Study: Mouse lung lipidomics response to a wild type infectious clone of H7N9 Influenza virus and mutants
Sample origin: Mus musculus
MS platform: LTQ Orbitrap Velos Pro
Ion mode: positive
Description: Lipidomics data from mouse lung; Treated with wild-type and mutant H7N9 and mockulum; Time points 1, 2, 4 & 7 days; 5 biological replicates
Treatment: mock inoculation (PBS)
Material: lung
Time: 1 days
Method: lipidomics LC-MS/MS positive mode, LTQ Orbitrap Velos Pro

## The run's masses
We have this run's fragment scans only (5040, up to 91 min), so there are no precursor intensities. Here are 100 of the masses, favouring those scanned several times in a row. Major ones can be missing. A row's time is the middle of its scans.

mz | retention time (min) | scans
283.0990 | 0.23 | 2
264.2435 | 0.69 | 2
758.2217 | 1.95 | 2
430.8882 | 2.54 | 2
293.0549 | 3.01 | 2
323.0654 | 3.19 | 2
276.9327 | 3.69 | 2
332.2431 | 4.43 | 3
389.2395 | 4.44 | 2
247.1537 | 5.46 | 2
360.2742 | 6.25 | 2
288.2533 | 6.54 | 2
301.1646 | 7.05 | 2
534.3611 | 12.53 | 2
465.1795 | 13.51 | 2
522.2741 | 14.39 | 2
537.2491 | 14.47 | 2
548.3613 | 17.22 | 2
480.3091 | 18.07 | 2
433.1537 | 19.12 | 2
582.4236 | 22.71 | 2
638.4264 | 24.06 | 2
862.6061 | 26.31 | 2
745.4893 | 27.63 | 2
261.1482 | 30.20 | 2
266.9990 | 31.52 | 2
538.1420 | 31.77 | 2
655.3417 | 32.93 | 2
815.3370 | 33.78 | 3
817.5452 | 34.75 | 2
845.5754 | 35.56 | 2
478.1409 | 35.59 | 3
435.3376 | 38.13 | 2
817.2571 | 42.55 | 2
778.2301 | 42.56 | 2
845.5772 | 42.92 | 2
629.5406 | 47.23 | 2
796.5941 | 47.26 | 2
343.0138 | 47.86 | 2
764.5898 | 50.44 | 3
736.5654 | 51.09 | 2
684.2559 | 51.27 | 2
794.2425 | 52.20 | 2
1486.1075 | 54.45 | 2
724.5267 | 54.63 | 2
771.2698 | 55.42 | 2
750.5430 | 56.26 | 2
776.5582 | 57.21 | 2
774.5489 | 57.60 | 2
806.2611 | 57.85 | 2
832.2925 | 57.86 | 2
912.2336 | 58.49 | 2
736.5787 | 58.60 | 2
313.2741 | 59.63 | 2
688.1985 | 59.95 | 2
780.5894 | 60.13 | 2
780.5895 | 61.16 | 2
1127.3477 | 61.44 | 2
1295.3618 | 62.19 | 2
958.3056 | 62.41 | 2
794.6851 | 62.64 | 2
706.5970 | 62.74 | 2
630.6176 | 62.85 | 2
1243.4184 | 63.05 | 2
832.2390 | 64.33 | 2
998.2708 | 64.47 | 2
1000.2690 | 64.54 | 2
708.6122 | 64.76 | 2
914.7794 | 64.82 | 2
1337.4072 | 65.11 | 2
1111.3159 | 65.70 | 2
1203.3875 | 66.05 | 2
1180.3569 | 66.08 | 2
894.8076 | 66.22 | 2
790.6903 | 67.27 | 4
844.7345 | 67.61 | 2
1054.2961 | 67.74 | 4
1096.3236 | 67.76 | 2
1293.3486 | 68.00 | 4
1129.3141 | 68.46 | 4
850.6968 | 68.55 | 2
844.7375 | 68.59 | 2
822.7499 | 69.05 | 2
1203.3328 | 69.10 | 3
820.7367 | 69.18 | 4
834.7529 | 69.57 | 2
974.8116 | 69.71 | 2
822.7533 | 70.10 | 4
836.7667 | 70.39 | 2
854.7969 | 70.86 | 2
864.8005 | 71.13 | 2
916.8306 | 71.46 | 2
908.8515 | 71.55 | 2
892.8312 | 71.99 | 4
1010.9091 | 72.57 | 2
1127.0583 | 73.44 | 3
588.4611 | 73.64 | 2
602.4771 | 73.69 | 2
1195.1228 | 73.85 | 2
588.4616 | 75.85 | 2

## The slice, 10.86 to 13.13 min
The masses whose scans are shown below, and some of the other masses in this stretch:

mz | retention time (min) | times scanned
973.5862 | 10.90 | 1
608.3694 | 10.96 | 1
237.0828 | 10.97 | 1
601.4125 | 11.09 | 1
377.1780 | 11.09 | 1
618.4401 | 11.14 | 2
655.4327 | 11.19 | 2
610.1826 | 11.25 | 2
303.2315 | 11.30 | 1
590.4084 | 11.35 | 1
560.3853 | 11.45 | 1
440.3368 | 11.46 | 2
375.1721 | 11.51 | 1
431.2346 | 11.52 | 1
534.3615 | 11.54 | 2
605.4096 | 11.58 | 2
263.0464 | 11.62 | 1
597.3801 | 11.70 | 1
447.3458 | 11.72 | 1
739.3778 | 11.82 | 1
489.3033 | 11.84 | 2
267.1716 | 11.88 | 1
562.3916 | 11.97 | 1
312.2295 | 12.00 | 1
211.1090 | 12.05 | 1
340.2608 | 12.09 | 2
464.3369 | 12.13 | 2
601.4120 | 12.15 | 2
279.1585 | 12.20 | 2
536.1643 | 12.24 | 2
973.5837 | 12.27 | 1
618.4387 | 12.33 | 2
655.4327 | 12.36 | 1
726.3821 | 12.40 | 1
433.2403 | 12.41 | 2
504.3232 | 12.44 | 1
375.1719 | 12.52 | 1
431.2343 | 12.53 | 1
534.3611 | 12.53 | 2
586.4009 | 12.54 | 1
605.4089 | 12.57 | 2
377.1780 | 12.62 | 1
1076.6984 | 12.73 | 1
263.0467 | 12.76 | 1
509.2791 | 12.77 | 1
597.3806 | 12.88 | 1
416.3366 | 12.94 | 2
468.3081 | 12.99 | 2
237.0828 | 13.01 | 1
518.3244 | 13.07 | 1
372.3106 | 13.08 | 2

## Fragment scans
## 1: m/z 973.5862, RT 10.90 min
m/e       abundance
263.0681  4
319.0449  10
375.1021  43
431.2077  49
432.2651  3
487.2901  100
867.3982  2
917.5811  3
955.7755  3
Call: Ion formula probably C58H87O8P2+. This ion alone may not settle the call.
Peaks: 375.1021: C26H15O3+

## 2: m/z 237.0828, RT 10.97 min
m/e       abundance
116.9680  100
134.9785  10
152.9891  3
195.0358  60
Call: Reads as inorganic or metal-containing ion.

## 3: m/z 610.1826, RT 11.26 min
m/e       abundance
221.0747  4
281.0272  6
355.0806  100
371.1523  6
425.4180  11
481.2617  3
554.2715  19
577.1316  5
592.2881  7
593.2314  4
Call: Reads as siloxane background ion. This scan alone may not settle the call.

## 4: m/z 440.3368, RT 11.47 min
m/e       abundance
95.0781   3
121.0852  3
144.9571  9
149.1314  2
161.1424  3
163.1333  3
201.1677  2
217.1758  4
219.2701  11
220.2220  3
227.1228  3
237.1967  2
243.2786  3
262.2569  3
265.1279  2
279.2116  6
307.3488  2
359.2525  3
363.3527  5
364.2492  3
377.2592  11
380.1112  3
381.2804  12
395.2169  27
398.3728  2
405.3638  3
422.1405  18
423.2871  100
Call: Ion formula probably C25H46NO5+. This scan alone may not settle the call. Much of the strong signal is not assigned to this ion.

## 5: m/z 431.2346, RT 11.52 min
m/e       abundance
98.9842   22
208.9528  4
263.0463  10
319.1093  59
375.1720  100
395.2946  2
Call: Mass differences fit C4H8 to 375.1720. Tentative formulas, best first: C25H36O4P+, score 0.08.

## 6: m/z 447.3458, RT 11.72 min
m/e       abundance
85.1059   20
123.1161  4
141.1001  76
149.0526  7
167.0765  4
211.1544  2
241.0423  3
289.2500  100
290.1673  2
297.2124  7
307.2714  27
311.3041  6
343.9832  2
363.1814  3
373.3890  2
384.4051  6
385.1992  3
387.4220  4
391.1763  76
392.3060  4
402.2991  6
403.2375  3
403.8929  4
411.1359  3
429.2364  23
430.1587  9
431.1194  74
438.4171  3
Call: Ion formula probably C28H47O4+. Much of the strong signal is not assigned to this ion.

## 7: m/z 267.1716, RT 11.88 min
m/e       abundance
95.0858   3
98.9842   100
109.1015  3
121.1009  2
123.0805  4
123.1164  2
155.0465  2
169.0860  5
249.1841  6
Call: Likely Tributyl phosphate, CCCCOP(=O)(OCCCC)OCCCC or a close isomer (C12H27O4P, [M+H]+).
Chance of each structure for C12H27O4P [M+H]+: Tributyl phosphate, CCCCOP(=O)(OCCCC)OCCCC 0.33; something else 0.67
Peaks: 123.0805: C8H11O+; 98.9842: H4O4P+ loss of C12H24

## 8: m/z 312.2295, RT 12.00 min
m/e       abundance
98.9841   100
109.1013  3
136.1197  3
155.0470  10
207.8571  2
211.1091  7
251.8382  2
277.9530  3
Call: C14H35NO4P+; most likely C14H31O4P as [M+NH4]+. No structure assigned. Likely class: Organic phosphoric acids and derivatives.
Chance of each structure for C14H31O4P [M+NH4]+: dibutyl hexyl phosphate, CCCCCCOP(=O)(OCCCC)OCCCC 0.11; butyl ethyl octyl phosphate, CCCCCCCCOP(=O)(OCC)OCCCC 0.04; something else 0.85
Peaks: 211.1091: C8H20O4P+ loss of C6H15N; 155.0470: C4H12O4P+ loss of C10H23N; 98.9841: H4O4P+

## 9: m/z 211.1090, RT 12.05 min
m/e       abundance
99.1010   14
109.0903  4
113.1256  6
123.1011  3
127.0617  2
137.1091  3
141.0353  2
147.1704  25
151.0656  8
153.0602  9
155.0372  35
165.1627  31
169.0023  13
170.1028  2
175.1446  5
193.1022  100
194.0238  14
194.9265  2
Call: Ion formula probably C8H20O4P+. Much of the strong signal is not assigned to this ion.

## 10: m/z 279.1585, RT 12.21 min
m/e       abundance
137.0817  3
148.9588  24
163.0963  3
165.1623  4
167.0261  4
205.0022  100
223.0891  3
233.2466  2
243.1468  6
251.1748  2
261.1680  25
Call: Composition C16H23O4+; not identified further. This scan alone may not settle the call. Much of the strong signal is not assigned to this ion.

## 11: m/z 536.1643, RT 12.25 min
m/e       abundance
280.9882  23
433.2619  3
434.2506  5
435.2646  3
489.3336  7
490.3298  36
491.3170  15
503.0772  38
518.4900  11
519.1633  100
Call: Reads as siloxane background ion. This scan alone may not settle the call.

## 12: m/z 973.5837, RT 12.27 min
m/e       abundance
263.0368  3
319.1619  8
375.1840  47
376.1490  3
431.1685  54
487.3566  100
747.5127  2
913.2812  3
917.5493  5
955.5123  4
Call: C58H87O8P2+; most likely C29H43O4P as [2M+H]+. No structure assigned. This ion alone may not settle the call.
Peaks: 375.1840: C18H33O4P2+

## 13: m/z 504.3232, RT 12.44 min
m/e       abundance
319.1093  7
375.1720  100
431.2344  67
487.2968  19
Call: Ion formula probably C29H47NO4P+.
Chance of each structure for C29H43O4P [M+NH4]+: CC(C)(C)c1cc2c(c(C(C)(C)C)c1)OP(=O)(O)Oc1c(cc(C(C)(C)C)cc1C(C)(C)C)C2 0.46; something else 0.54
Peaks: 487.2968: C29H44O4P+ loss of NH3; 431.2344: C25H36O4P+ loss of C4H11N; 375.1720: C21H28O4P+ loss of C8H19N; 319.1093: C17H20O4P+ loss of C12H27N

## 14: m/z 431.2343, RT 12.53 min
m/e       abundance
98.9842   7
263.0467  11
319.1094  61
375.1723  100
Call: Mass differences fit C4H8 to 375.1723. Tentative formulas, best first: C25H36O4P+, score 0.18.

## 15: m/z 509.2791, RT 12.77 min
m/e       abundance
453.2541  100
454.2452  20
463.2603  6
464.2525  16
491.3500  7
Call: C29H43NaO4P+; most likely C29H43O4P as [M+Na]+. No structure assigned. This ion alone may not settle the call.

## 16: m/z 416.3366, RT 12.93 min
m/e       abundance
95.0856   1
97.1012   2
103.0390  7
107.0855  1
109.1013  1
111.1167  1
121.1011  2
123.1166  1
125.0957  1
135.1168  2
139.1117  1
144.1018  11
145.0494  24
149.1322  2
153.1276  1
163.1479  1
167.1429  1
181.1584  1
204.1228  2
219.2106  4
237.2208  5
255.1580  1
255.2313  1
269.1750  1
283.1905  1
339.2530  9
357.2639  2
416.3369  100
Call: Likely the lipid CAR 16:0;O (C23H45NO5, [M+H]+).
Peaks: 416.3369: precursor; 357.2639: C20H37O5+ loss of C3H9N; 339.2530: C20H35O4+; 237.2208: C16H29O+ loss of C7H17NO4; 219.2106: C16H27+; 204.1228: C9H18NO4+; 181.1584: C12H21O+; 163.1479: C12H19+; 153.1276: C10H17O+; 149.1322: C11H17+; 145.0494: C6H9O4+; 144.1018: C7H14NO2+; 139.1117: C9H15O+; 135.1168: C10H15+; 123.1166: C9H15+; 121.1011: C9H13+; 111.1167: C8H15+; 103.0390: C4H7O3+; 97.1012: C7H13+; 95.0856: C7H11+

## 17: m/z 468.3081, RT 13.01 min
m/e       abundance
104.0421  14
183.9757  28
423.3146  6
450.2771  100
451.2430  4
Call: Composition C22H47NO7P+; not identified further. This scan alone may not settle the call.

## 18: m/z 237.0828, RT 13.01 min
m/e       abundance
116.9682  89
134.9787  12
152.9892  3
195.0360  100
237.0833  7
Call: Reads as inorganic or metal-containing ion.

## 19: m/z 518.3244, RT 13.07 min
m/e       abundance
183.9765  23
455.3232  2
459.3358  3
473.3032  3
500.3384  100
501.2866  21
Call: Ion formula probably C26H49NO7P+. This scan alone may not settle the call. Much of the strong signal is not assigned to this ion.

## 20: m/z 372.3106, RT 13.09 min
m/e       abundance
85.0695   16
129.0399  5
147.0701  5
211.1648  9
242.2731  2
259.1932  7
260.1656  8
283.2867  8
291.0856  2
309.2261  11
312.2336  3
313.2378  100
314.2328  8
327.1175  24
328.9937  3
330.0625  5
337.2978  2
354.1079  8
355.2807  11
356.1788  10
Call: Ion formula probably C21H42NO4+.
Peaks: 314.2328: C17H32NO4+ loss of C4H10; 313.2378: C18H33O4+ loss of C3H9N

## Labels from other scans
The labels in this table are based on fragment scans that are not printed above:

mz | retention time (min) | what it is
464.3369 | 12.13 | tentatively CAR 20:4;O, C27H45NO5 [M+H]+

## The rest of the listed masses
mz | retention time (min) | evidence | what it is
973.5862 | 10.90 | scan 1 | tentatively C58H87O8P2+
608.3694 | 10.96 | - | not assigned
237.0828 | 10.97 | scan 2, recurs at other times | probably an inorganic or metal-containing ion (perhaps background, or a peak's tail)
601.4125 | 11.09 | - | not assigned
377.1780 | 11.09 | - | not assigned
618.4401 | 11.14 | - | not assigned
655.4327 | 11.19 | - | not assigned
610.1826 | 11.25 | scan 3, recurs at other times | probably a siloxane background ion (perhaps background, or a peak's tail)
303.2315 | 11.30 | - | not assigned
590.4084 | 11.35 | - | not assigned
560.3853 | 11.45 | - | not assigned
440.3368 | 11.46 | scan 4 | tentatively C25H46NO5+ (the spectrum may be mixed)
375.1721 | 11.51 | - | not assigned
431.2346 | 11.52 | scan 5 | not assigned
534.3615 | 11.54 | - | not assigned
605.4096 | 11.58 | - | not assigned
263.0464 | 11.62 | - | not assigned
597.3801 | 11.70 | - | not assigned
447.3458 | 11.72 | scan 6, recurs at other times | tentatively C28H47O4+ (the spectrum may be mixed) (perhaps background, or a peak's tail)
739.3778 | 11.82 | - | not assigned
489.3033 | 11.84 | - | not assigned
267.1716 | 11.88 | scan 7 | likely Tributyl phosphate or an isomer, C12H27O4P [M+H]+, usually a lab contaminant
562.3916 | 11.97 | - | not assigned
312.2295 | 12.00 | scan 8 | probably C14H31O4P [M+NH4]+
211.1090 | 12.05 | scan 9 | tentatively C8H20O4P+ (the spectrum may be mixed)
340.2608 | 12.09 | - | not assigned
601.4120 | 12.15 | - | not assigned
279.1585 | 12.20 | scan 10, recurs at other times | probably C16H23O4+ (the spectrum may be mixed) (perhaps background, or a peak's tail)
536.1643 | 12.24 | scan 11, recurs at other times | probably a siloxane background ion (perhaps background, or a peak's tail)
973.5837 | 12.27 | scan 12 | probably C29H43O4P [2M+H]+
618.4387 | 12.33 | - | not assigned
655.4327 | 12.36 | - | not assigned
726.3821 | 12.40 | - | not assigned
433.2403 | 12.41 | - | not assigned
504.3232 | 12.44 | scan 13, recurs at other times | tentatively C29H47NO4P+ (perhaps background, or a peak's tail)
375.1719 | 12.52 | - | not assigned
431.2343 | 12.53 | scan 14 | not assigned
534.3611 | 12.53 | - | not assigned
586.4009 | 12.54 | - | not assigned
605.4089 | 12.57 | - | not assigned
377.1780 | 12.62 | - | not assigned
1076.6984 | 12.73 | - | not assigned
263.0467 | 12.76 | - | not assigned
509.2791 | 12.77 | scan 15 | probably C29H43O4P [M+Na]+
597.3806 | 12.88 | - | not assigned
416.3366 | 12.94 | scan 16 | likely CAR 16:0;O, C23H45NO5 [M+H]+
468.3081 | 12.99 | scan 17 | probably C22H47NO7P+
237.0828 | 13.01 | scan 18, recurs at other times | probably an inorganic or metal-containing ion (perhaps background, or a peak's tail)
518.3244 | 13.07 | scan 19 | tentatively C26H49NO7P+ (the spectrum may be mixed)
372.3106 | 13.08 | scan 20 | tentatively C21H42NO4+